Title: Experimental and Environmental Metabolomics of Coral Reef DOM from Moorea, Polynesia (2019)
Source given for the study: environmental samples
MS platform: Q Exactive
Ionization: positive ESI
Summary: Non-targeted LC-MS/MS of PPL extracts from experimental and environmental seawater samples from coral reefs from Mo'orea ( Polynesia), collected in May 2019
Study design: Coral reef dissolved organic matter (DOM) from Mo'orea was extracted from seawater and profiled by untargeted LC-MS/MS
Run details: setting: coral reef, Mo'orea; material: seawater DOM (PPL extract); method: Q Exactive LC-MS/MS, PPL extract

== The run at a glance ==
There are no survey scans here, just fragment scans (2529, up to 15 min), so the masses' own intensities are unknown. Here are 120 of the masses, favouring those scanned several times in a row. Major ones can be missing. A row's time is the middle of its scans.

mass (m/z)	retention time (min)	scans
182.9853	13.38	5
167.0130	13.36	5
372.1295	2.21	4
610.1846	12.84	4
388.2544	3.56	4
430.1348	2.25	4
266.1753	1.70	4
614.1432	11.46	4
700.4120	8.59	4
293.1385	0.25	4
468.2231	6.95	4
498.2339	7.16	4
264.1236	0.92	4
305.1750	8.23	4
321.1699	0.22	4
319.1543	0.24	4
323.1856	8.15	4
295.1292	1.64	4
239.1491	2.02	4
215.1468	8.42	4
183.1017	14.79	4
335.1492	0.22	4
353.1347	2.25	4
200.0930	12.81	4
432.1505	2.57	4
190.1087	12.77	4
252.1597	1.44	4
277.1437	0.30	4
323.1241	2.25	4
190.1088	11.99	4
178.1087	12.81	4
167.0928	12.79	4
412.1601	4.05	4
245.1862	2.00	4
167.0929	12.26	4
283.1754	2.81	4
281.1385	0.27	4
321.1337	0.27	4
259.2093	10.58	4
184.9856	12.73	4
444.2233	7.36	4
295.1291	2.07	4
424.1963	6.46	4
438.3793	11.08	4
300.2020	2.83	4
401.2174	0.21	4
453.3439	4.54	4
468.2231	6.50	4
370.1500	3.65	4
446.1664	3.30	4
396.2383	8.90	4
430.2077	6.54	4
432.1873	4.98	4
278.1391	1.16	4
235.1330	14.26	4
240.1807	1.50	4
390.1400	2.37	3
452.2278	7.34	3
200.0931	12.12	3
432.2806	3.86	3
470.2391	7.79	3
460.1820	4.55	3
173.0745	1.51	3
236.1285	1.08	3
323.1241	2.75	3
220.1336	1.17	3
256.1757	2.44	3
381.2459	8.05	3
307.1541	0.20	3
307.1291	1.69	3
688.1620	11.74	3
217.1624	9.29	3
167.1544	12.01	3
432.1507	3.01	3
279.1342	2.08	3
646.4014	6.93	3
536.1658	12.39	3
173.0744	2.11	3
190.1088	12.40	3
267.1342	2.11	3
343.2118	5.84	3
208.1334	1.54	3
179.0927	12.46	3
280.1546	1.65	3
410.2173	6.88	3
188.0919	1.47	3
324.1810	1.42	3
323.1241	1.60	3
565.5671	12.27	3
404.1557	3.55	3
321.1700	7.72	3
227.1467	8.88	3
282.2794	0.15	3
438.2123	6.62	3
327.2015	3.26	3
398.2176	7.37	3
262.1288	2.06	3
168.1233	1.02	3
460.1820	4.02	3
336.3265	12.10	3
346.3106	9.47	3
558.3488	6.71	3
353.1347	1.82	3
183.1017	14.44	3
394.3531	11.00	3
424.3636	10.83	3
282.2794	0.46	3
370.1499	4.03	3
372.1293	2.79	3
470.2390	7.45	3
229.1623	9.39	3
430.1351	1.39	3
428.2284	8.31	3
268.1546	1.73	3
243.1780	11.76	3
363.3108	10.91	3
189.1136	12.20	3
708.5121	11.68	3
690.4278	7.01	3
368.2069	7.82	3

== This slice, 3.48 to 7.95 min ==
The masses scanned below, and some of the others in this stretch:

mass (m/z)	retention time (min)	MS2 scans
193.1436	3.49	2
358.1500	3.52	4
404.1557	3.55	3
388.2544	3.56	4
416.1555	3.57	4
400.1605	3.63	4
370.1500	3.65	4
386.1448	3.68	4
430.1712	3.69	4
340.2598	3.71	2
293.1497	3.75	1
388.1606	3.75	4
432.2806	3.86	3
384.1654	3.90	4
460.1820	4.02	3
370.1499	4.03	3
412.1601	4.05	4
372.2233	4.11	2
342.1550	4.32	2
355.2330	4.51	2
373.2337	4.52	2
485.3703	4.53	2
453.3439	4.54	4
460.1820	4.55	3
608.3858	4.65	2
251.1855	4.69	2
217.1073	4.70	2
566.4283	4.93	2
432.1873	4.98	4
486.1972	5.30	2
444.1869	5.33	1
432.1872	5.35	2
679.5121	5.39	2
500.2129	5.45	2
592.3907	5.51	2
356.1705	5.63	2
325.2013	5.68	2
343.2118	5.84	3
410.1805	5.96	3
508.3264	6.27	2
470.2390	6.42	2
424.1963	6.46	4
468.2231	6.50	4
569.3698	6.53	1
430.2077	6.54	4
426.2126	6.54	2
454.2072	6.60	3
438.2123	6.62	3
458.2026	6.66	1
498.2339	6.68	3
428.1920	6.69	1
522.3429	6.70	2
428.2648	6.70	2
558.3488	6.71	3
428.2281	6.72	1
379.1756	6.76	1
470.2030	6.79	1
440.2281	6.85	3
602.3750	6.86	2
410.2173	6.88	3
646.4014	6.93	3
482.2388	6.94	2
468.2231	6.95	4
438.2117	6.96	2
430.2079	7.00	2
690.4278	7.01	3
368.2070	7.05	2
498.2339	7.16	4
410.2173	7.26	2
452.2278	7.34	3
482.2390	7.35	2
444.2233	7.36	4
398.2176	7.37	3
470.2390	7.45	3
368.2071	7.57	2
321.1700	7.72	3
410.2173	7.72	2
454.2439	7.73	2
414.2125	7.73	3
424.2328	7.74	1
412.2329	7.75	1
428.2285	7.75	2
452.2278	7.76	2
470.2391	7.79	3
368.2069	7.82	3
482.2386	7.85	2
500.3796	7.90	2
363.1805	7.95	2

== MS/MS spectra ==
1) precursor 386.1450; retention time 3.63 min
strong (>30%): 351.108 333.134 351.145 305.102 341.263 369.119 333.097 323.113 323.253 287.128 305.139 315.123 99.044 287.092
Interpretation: Likely formula C17H20O9 ([M+NH4]+, ion C17H24NO9+). Estimated probability 0.95.
Peaks: 99.044 C5H7O2+ | 287.092 C16H15O5+ | 305.102 C16H17O6+ | 323.113 C16H19O7+ (CH5NO2 lost) | 333.097 C17H17O7+ (2 H2O + NH3 lost) | 351.108 C17H19O8+ (H2O + NH3 lost) | 369.119 C17H21O9+ (NH3 lost)

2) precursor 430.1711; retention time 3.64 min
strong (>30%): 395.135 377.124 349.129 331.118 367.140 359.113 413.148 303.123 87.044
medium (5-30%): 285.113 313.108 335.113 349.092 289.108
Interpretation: Likely formula C19H24O10 ([M+NH4]+, ion C19H28NO10+). Estimated probability 0.96.
Peaks: 87.044 C4H7O2+ | 285.113 C17H17O4+ | 289.108 C16H17O5+ | 303.123 C17H19O5+ | 313.108 C18H17O5+ | 331.118 C18H19O6+ | 335.113 C17H19O7+ | 349.092 C17H17O8+ | 349.129 C18H21O7+ | 359.113 C19H19O7+ | 367.140 C18H23O8+ (CH5NO2 lost) | 377.124 C19H21O8+ (2 H2O + NH3 lost) | 395.135 C19H23O9+ (H2O + NH3 lost)

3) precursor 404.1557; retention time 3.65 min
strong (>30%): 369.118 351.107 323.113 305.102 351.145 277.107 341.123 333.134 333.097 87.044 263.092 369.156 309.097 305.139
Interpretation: Likely formula C17H22O10 ([M+NH4]+, ion C17H26NO10+). Estimated probability 0.96.
Peaks: 87.044 C4H7O2+ | 263.092 C14H15O5+ | 277.107 C15H17O5+ | 305.102 C16H17O6+ | 309.097 C15H17O7+ | 323.113 C16H19O7+ | 333.097 C17H17O7+ | 341.123 C16H21O8+ (CH5NO2 lost) | 351.107 C17H19O8+ (2 H2O + NH3 lost) | 369.118 C17H21O9+ (H2O + NH3 lost)

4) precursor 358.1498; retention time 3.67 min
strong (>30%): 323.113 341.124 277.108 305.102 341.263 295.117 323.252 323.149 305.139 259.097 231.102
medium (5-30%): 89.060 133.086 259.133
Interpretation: Composition C16H24NO8+; not identified further. Estimated probability 1.00.
Peaks: 89.060 C4H9O2+ | 133.086 C6H13O3+ | 231.102 C14H15O3+ | 259.097 C15H15O4+ | 277.108 C15H17O5+ | 295.117 C15H19O6+ (CH5NO2 lost) | 305.102 C16H17O6+ (2 H2O + NH3 lost) | 323.113 C16H19O7+ (H2O + NH3 lost) | 341.124 C16H21O8+ (NH3 lost)

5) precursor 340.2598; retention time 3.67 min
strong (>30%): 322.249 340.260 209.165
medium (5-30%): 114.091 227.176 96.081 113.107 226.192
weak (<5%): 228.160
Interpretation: Composition C18H34N3O3+; not identified further. Estimated probability 0.99. Likely class: Lactams.
Peaks: 96.081 C6H10N+ | 113.107 C6H13N2+ | 114.091 C6H12NO+ | 209.165 C12H21N2O+ (C6H13NO2 lost) | 226.192 C12H24N3O+ (C6H10O2 lost) | 227.176 C12H23N2O2+ (C6H11NO lost) | 322.249 C18H32N3O2+ (H2O lost) | 340.260 C18H34N3O3+ precursor

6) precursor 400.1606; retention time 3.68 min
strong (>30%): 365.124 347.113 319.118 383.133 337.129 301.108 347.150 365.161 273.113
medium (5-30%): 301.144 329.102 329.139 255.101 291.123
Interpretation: Likely formula C18H22O9 ([M+NH4]+, ion C18H26NO9+). Estimated probability 0.98.
Peaks: 255.101 C16H15O3+ | 273.113 C16H17O4+ | 291.123 C16H19O5+ (C2H7NO4 lost) | 301.108 C17H17O5+ | 319.118 C17H19O6+ | 329.102 C18H17O6+ | 337.129 C17H21O7+ (CH5NO2 lost) | 347.113 C18H19O7+ (2 H2O + NH3 lost) | 365.124 C18H21O8+ (H2O + NH3 lost)

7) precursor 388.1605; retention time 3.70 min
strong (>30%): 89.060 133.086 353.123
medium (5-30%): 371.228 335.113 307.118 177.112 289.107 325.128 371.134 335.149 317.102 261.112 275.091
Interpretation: Likely formula C17H22O9 ([M+NH4]+, ion C17H26NO9+). Estimated probability 1.00.
Peaks: 89.060 C4H9O2+ | 133.086 C6H13O3+ | 177.112 C8H17O4+ | 261.112 C15H17O4+ | 275.091 C15H15O5+ | 289.107 C16H17O5+ | 307.118 C16H19O6+ | 317.102 C17H17O6+ | 325.128 C16H21O7+ (CH5NO2 lost) | 335.113 C17H19O7+ (2 H2O + NH3 lost) | 353.123 C17H21O8+ (H2O + NH3 lost) | 371.134 C17H23O9+ (NH3 lost)

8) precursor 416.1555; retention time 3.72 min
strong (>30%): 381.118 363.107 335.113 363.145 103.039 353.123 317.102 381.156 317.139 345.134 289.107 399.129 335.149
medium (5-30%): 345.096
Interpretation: Likely formula C18H22O10 ([M+NH4]+, ion C18H26NO10+). Estimated probability 0.98.
Peaks: 103.039 C4H7O3+ | 289.107 C16H17O5+ | 317.102 C17H17O6+ | 335.113 C17H19O7+ | 345.096 C18H17O7+ | 353.123 C17H21O8+ (CH5NO2 lost) | 363.107 C18H19O8+ (2 H2O + NH3 lost) | 381.118 C18H21O9+ (H2O + NH3 lost) | 399.129 C18H23O10+ (NH3 lost)

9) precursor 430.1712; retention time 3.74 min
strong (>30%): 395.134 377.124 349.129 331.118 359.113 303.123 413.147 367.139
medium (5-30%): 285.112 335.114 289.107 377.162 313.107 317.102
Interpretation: Likely formula C19H24O10 ([M+NH4]+, ion C19H28NO10+). Estimated probability 0.96.
Peaks: 285.112 C17H17O4+ | 289.107 C16H17O5+ | 303.123 C17H19O5+ | 313.107 C18H17O5+ | 317.102 C17H17O6+ | 331.118 C18H19O6+ | 335.114 C17H19O7+ | 349.129 C18H21O7+ | 359.113 C19H19O7+ | 367.139 C18H23O8+ (CH5NO2 lost) | 377.124 C19H21O8+ (2 H2O + NH3 lost) | 395.134 C19H23O9+ (H2O + NH3 lost)

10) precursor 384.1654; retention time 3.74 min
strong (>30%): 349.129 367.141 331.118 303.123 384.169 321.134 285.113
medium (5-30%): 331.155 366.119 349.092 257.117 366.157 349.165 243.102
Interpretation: Likely formula C18H22O8 ([M+NH4]+, ion C18H26NO8+). Estimated probability 0.99.
Peaks: 243.102 C15H15O3+ | 257.117 C16H17O3+ | 285.113 C17H17O4+ | 303.123 C17H19O5+ | 321.134 C17H21O6+ (CH5NO2 lost) | 331.118 C18H19O6+ (2 H2O + NH3 lost) | 349.129 C18H21O7+ (H2O + NH3 lost) | 384.169 C18H26NO8+ precursor

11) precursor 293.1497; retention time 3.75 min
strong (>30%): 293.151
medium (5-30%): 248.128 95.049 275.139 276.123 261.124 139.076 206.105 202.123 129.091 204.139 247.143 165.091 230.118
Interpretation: Composition C15H21N2O4+; not identified further. Estimated probability 0.99.
Peaks: 95.049 C6H7O+ (C9H14N2O3 lost) | 129.091 C7H13O2+ (C8H8N2O2 lost) | 139.076 C8H11O2+ (C7H10N2O2 lost) | 165.091 C10H13O2+ (C5H8N2O2 lost) | 202.123 C13H16NO+ (C2H5NO3 lost) | 204.139 C13H18NO+ (C2H3NO3 lost) | 206.105 C11H14N2O2+• | 230.118 C14H16NO2+ (CH5NO2 lost) | 248.128 C14H18NO3+ (CH3NO lost) | 261.124 C14H17N2O3+ (CH4O lost) | 275.139 C15H19N2O3+ (H2O lost) | 276.123 C15H18NO4+ (NH3 lost) | 293.151 C15H21N2O4+ precursor
Chance of each structure for C15H20N2O4 [M+H]+: Epiderstatin, CC1CC(C)C(O)=NC1=CC(=O)CC1CC(=O)N=C(O)C1, p=0.10 | Bripiodionen, CC(C)C1OC(=C2C(=O)C(CC(N)=O)N=C2O)C=CC1C, p=0.07 | none of these, p=0.83

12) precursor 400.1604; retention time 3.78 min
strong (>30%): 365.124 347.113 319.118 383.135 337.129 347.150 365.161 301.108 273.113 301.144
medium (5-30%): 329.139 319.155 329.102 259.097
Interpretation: Composition C18H26NO9+; not identified further. Estimated probability 1.00.
Peaks: 259.097 C15H15O4+ | 273.113 C16H17O4+ | 301.108 C17H17O5+ | 319.118 C17H19O6+ | 329.102 C18H17O6+ | 337.129 C17H21O7+ (CH5NO2 lost) | 347.113 C18H19O7+ (2 H2O + NH3 lost) | 365.124 C18H21O8+ (H2O + NH3 lost) | 383.135 C18H23O9+ (NH3 lost)

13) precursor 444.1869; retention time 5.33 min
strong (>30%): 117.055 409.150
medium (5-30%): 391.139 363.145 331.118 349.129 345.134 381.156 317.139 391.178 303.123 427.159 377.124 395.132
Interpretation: Likely formula C20H26O10 ([M+NH4]+, ion C20H30NO10+). Estimated probability 0.77.
Peaks: 117.055 C5H9O3+ | 303.123 C17H19O5+ | 317.139 C18H21O5+ | 331.118 C18H19O6+ | 345.134 C19H21O6+ | 349.129 C18H21O7+ | 363.145 C19H23O7+ | 377.124 C19H21O8+ | 381.156 C19H25O8+ (CH5NO2 lost) | 391.139 C20H23O8+ (2 H2O + NH3 lost) | 409.150 C20H25O9+ (H2O + NH3 lost) | 427.159 C20H27O10+ (NH3 lost)

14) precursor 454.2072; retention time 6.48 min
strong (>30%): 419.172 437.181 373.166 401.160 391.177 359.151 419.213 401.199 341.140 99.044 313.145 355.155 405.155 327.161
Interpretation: Likely formula C22H28O9 ([M+NH4]+, ion C22H32NO9+). Estimated probability 0.96.
Peaks: 99.044 C5H7O2+ | 327.161 C20H23O4+ | 341.140 C20H21O5+ | 355.155 C21H23O5+ | 359.151 C20H23O6+ | 373.166 C21H25O6+ | 401.160 C22H25O7+ (2 H2O + NH3 lost) | 405.155 C21H25O8+ | 419.172 C22H27O8+ (H2O + NH3 lost) | 437.181 C22H29O9+ (NH3 lost)

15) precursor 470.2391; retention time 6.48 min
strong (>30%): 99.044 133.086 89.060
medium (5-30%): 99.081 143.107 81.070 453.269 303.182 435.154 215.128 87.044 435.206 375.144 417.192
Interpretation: Likely formula C23H32O9 ([M+NH4]+, ion C23H36NO9+). Estimated probability 0.95.
Peaks: 81.070 C6H9+ | 87.044 C4H7O2+ | 89.060 C4H9O2+ | 99.044 C5H7O2+ | 99.081 C6H11O+ | 133.086 C6H13O3+ | 143.107 C8H15O2+ | 215.128 C11H19O4+ | 375.144 C20H23O7+ | 417.192 C23H29O7+ (2 H2O + NH3 lost)

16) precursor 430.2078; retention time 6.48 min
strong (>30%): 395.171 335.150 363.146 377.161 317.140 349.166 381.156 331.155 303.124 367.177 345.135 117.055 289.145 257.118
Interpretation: Likely formula C20H28O9 ([M+NH4]+, ion C20H32NO9+). Estimated probability 0.98.
Peaks: 117.055 C5H9O3+ | 289.145 C17H21O4+ | 303.124 C17H19O5+ | 317.140 C18H21O5+ | 331.155 C19H23O5+ | 335.150 C18H23O6+ | 345.135 C19H21O6+ | 349.166 C19H25O6+ | 363.146 C19H23O7+ | 377.161 C20H25O7+ (2 H2O + NH3 lost) | 395.171 C20H27O8+ (H2O + NH3 lost)

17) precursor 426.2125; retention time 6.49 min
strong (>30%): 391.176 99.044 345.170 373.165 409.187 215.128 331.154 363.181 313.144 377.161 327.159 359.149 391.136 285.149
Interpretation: Likely formula C21H28O8 ([M+NH4]+, ion C21H32NO8+). Estimated probability 0.96.
Peaks: 99.044 C5H7O2+ | 215.128 C11H19O4+ | 285.149 C18H21O3+ | 313.144 C19H21O4+ | 327.159 C20H23O4+ | 331.154 C19H23O5+ | 345.170 C20H25O5+ | 359.149 C20H23O6+ | 363.181 C20H27O6+ (CH5NO2 lost) | 373.165 C21H25O6+ (2 H2O + NH3 lost) | 377.161 C20H25O7+ | 391.176 C21H27O7+ (H2O + NH3 lost) | 409.187 C21H29O8+ (NH3 lost)

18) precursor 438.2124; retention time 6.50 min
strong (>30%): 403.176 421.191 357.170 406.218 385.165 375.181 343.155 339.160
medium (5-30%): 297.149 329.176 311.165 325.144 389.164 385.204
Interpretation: Likely formula C22H28O8 ([M+NH4]+, ion C22H32NO8+). Estimated probability 0.95.
Peaks: 297.149 C19H21O3+ | 311.165 C20H23O3+ | 325.144 C20H21O4+ | 329.176 C20H25O4+ (C2H7NO4 lost) | 339.160 C21H23O4+ | 343.155 C20H23O5+ | 357.170 C21H25O5+ | 375.181 C21H27O6+ (CH5NO2 lost) | 385.165 C22H25O6+ (2 H2O + NH3 lost) | 403.176 C22H27O7+ (H2O + NH3 lost)

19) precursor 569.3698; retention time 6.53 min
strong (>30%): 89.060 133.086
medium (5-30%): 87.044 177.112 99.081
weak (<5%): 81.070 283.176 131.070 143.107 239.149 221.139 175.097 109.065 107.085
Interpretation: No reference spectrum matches. Ranked ion formulas (unconfirmed): C31H53O9+, score 0.48. Small ions: 133.086 C6H13O3+, 99.081 C6H11O+, 89.060 C4H9O2+, 87.044 C4H7O2+. Commonly read as 133.086 (polyethylene glycol unit), 89.060 (polyethylene glycol unit), though other structures fit.

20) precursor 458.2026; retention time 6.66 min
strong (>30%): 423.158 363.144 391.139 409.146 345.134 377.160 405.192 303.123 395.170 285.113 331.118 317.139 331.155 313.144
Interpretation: Likely formula C21H28O10 ([M+NH4]+, ion C21H32NO10+). Estimated probability 0.96.
Peaks: 313.144 C19H21O4+ | 317.139 C18H21O5+ | 331.118 C18H19O6+ | 331.155 C19H23O5+ | 345.134 C19H21O6+ | 363.144 C19H23O7+ | 377.160 C20H25O7+ | 391.139 C20H23O8+ | 395.170 C20H27O8+ (CH5NO2 lost)

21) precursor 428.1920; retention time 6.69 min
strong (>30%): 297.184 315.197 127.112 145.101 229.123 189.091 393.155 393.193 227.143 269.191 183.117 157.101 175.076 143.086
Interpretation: Likely formula C20H26O9 ([M+NH4]+, ion C20H30NO9+). A better scan would help confirm this. Estimated probability 0.91.
Peaks: 127.112 C8H15O+ | 143.086 C11H11+ | 145.101 C11H13+ | 157.101 C12H13+ | 175.076 C11H11O2+ | 183.117 C14H15+ | 189.091 C12H13O2+ | 227.143 C16H19O+ | 229.123 C15H17O2+ (C5H13NO7 lost) | 269.191 C19H25O+ (CH5NO8 lost) | 393.155 C20H25O8+ (H2O + NH3 lost)

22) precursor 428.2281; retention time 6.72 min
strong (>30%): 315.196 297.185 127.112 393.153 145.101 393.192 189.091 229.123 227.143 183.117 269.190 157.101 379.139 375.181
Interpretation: Likely formula C21H30O8 ([M+NH4]+, ion C21H34NO8+). A better scan would help confirm this. Estimated probability 0.92.
Peaks: 127.112 C8H15O+ | 145.101 C11H13+ | 157.101 C12H13+ | 183.117 C14H15+ | 189.091 C12H13O2+ | 227.143 C16H19O+ | 229.123 C15H17O2+ | 269.190 C19H25O+ | 297.185 C20H25O2+ | 315.196 C20H27O3+ | 375.181 C21H27O6+ (2 H2O + NH3 lost) | 393.192 C21H29O7+ (H2O + NH3 lost)

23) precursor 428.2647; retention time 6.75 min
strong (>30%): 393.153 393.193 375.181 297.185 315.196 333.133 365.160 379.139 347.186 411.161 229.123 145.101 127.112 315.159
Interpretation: Ion formula probably C22H38NO7+. Much of the strong signal is not assigned to this ion.

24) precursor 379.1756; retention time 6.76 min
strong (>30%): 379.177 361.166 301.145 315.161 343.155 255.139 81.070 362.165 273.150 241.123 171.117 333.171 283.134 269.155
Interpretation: Likely formula C20H26O7 ([M+H]+, ion C20H27O7+). Estimated probability 0.94.
Peaks: 81.070 C6H9+ | 171.117 C13H15+ | 241.123 C16H17O2+ (C4H10O5 lost) | 255.139 C17H19O2+ (C3H8O5 lost) | 269.155 C18H21O2+ (C2H6O5 lost) | 273.150 C17H21O3+ (C3H6O4 lost) | 343.155 C20H23O5+ (2 H2O lost) | 379.177 C20H27O7+ precursor

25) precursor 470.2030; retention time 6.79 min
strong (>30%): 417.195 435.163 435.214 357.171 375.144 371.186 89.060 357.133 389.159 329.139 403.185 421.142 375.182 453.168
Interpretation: Composition C22H32NO10+; not identified further. Estimated probability 0.97.
Peaks: 89.060 C4H9O2+ | 329.139 C19H21O5+ | 357.133 C20H21O6+ | 357.171 C21H25O5+ | 375.144 C20H23O7+ | 375.182 C21H27O6+ (CH5NO4 lost) | 389.159 C21H25O7+ | 403.185 C18H29NO9+•

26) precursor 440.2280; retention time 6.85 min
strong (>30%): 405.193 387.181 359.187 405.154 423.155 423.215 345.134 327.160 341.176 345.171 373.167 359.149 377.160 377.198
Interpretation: Likely formula C22H30O8 ([M+NH4]+, ion C22H34NO8+). Estimated probability 0.97.
Peaks: 327.160 C20H23O4+ | 341.176 C21H25O4+ | 345.134 C19H21O6+ | 359.149 C20H23O6+ | 359.187 C21H27O5+ | 377.160 C20H25O7+ | 387.181 C22H27O6+ (2 H2O + NH3 lost)

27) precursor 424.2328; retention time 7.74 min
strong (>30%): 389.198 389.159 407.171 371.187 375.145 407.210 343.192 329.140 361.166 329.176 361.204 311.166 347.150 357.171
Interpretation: Likely formula C22H30O7 ([M+NH4]+, ion C22H34NO7+). Estimated probability 0.89.
Peaks: 329.140 C19H21O5+ | 329.176 C20H25O4+ | 343.192 C21H27O4+ | 347.150 C19H23O6+ | 357.171 C21H25O5+ | 361.166 C20H25O6+ | 371.187 C22H27O5+ (2 H2O + NH3 lost)

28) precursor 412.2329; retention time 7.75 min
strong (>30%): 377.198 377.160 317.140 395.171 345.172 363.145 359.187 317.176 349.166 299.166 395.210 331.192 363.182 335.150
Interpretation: Likely formula C21H30O7 ([M+NH4]+, ion C21H34NO7+).

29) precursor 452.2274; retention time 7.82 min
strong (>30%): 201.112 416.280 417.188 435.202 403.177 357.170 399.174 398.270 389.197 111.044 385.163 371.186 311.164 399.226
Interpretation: Ion formula probably C23H34NO8+. Estimated probability 0.84.
Peaks: 111.044 C6H7O2+ | 201.112 C10H17O4+ | 311.164 C20H23O3+ | 357.170 C21H25O5+ | 371.186 C22H27O5+ | 389.197 C22H29O6+ (CH5NO2 lost) | 399.226 C20H33NO7+• | 403.177 C22H27O7+ | 435.202 C23H31O8+ (NH3 lost)

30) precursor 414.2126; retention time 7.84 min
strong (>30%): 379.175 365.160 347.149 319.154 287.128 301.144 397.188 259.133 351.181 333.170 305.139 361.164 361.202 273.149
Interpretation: Likely formula C20H28O8 ([M+NH4]+, ion C20H32NO8+). Estimated probability 0.98.
Peaks: 273.149 C17H21O3+ | 287.128 C17H19O4+ | 301.144 C18H21O4+ | 305.139 C17H21O5+ | 319.154 C18H23O5+ | 333.170 C19H25O5+ | 347.149 C19H23O6+ | 351.181 C19H27O6+ (CH5NO2 lost) | 361.164 C20H25O6+ (2 H2O + NH3 lost) | 365.160 C19H25O7+ | 379.175 C20H27O7+ (H2O + NH3 lost)

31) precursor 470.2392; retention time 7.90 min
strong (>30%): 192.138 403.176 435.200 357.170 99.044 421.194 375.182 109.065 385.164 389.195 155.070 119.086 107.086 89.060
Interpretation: Composition C23H36NO9+; not identified further. Estimated probability 1.00.
Peaks: 89.060 C4H9O2+ | 99.044 C5H7O2+ | 107.086 C8H11+ | 109.065 C7H9O+ | 119.086 C9H11+ | 155.070 C8H11O3+ | 192.138 C12H18NO+ | 357.170 C21H25O5+ | 403.176 C22H27O7+

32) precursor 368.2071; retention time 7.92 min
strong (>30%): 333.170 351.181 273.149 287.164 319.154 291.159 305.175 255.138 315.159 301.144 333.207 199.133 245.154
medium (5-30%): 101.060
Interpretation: Likely formula C19H26O6 ([M+NH4]+, ion C19H30NO6+). Estimated probability 0.96.
Peaks: 101.060 C5H9O2+ | 199.133 C11H19O3+ (C8H11NO3 lost) | 245.154 C16H21O2+ (C3H9NO4 lost) | 255.138 C17H19O2+ | 273.149 C17H21O3+ | 287.164 C18H23O3+ | 291.159 C17H23O4+ (C2H7NO2 lost) | 301.144 C18H21O4+ | 305.175 C18H25O4+ (CH5NO2 lost) | 315.159 C19H23O4+ (2 H2O + NH3 lost) | 319.154 C18H23O5+ | 333.170 C19H25O5+ (H2O + NH3 lost) | 351.181 C19H27O6+ (NH3 lost)

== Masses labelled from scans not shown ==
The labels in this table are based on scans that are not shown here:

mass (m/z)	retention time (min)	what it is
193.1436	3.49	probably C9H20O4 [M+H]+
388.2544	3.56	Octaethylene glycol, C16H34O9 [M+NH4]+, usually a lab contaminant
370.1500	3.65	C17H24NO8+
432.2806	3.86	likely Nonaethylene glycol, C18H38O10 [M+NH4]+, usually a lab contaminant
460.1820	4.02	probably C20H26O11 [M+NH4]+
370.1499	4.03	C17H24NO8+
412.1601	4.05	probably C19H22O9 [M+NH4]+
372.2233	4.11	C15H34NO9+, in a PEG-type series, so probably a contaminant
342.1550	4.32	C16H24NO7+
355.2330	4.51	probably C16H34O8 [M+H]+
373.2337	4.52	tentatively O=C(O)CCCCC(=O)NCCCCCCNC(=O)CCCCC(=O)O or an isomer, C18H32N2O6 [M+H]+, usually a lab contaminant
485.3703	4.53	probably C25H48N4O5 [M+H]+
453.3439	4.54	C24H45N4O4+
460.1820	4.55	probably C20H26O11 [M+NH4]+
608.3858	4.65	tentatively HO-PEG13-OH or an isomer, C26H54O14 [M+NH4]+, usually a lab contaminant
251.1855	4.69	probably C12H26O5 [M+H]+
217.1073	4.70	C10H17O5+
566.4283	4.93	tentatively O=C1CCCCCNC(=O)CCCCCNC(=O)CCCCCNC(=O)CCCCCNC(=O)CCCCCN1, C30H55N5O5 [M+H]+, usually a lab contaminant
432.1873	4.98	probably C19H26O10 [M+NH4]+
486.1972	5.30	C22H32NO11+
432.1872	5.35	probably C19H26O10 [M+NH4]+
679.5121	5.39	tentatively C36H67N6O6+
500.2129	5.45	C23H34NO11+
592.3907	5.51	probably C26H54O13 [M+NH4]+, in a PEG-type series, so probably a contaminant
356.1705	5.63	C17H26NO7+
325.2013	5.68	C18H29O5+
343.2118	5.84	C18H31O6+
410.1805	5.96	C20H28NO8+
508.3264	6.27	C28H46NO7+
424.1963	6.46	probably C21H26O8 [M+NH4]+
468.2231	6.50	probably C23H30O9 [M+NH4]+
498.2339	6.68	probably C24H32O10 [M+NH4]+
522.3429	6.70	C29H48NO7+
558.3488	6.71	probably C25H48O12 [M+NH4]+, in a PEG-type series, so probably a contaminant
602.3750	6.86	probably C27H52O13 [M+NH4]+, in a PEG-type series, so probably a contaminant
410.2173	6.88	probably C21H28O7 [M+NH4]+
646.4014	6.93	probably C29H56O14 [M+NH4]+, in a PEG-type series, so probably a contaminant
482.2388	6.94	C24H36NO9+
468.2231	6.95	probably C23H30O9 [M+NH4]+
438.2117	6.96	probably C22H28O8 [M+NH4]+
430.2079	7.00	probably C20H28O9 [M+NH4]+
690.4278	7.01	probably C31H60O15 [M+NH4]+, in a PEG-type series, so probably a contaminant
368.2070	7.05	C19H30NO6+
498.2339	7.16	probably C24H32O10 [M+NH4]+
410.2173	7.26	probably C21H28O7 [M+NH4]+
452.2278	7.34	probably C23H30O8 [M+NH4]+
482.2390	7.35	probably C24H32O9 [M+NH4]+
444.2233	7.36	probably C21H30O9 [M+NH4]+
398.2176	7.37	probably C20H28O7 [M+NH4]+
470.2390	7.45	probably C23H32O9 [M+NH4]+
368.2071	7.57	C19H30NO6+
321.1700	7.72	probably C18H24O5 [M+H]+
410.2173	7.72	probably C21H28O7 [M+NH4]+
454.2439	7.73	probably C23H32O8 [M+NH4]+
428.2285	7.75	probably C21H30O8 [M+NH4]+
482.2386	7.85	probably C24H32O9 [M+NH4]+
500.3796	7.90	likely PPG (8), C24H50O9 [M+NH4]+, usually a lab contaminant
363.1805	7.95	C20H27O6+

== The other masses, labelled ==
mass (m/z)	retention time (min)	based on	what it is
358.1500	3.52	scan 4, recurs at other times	C16H24NO8+ (perhaps background, or a peak's tail)
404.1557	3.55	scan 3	probably C17H22O10 [M+NH4]+
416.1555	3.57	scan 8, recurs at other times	probably C18H22O10 [M+NH4]+ (perhaps background, or a peak's tail)
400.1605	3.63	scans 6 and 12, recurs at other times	probably C18H22O9 [M+NH4]+ (perhaps background, or a peak's tail)
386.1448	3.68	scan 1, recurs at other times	probably C17H20O9 [M+NH4]+ (perhaps background, or a peak's tail)
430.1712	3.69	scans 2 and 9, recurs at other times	probably C19H24O10 [M+NH4]+ (perhaps background, or a peak's tail)
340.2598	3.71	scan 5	C18H34N3O3+
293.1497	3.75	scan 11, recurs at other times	C15H21N2O4+ (perhaps background, or a peak's tail)
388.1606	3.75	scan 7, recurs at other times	probably C17H22O9 [M+NH4]+ (perhaps background, or a peak's tail)
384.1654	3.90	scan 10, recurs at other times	probably C18H22O8 [M+NH4]+ (perhaps background, or a peak's tail)
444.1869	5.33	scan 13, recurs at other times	probably C20H26O10 [M+NH4]+ (perhaps background, or a peak's tail)
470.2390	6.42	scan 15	probably C23H32O9 [M+NH4]+
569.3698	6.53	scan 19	not assigned
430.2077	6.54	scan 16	probably C20H28O9 [M+NH4]+
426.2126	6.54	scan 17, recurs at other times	probably C21H28O8 [M+NH4]+ (perhaps background, or a peak's tail)
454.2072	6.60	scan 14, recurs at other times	probably C22H28O9 [M+NH4]+ (perhaps background, or a peak's tail)
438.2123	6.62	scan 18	probably C22H28O8 [M+NH4]+
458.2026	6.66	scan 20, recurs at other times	probably C21H28O10 [M+NH4]+ (perhaps background, or a peak's tail)
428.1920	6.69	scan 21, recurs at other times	probably C20H26O9 [M+NH4]+ (perhaps background, or a peak's tail)
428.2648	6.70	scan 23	tentatively C22H38NO7+ (the spectrum may be mixed)
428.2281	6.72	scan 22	probably C21H30O8 [M+NH4]+
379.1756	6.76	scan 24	probably C20H26O7 [M+H]+
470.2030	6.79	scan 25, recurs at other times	C22H32NO10+ (perhaps background, or a peak's tail)
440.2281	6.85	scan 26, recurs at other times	probably C22H30O8 [M+NH4]+ (perhaps background, or a peak's tail)
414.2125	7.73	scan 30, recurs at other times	probably C20H28O8 [M+NH4]+ (perhaps background, or a peak's tail)
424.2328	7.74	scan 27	probably C22H30O7 [M+NH4]+
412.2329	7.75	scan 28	probably C21H30O7 [M+NH4]+
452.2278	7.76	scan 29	tentatively C23H34NO8+
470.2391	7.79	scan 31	C23H36NO9+
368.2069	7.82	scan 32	probably C19H26O6 [M+NH4]+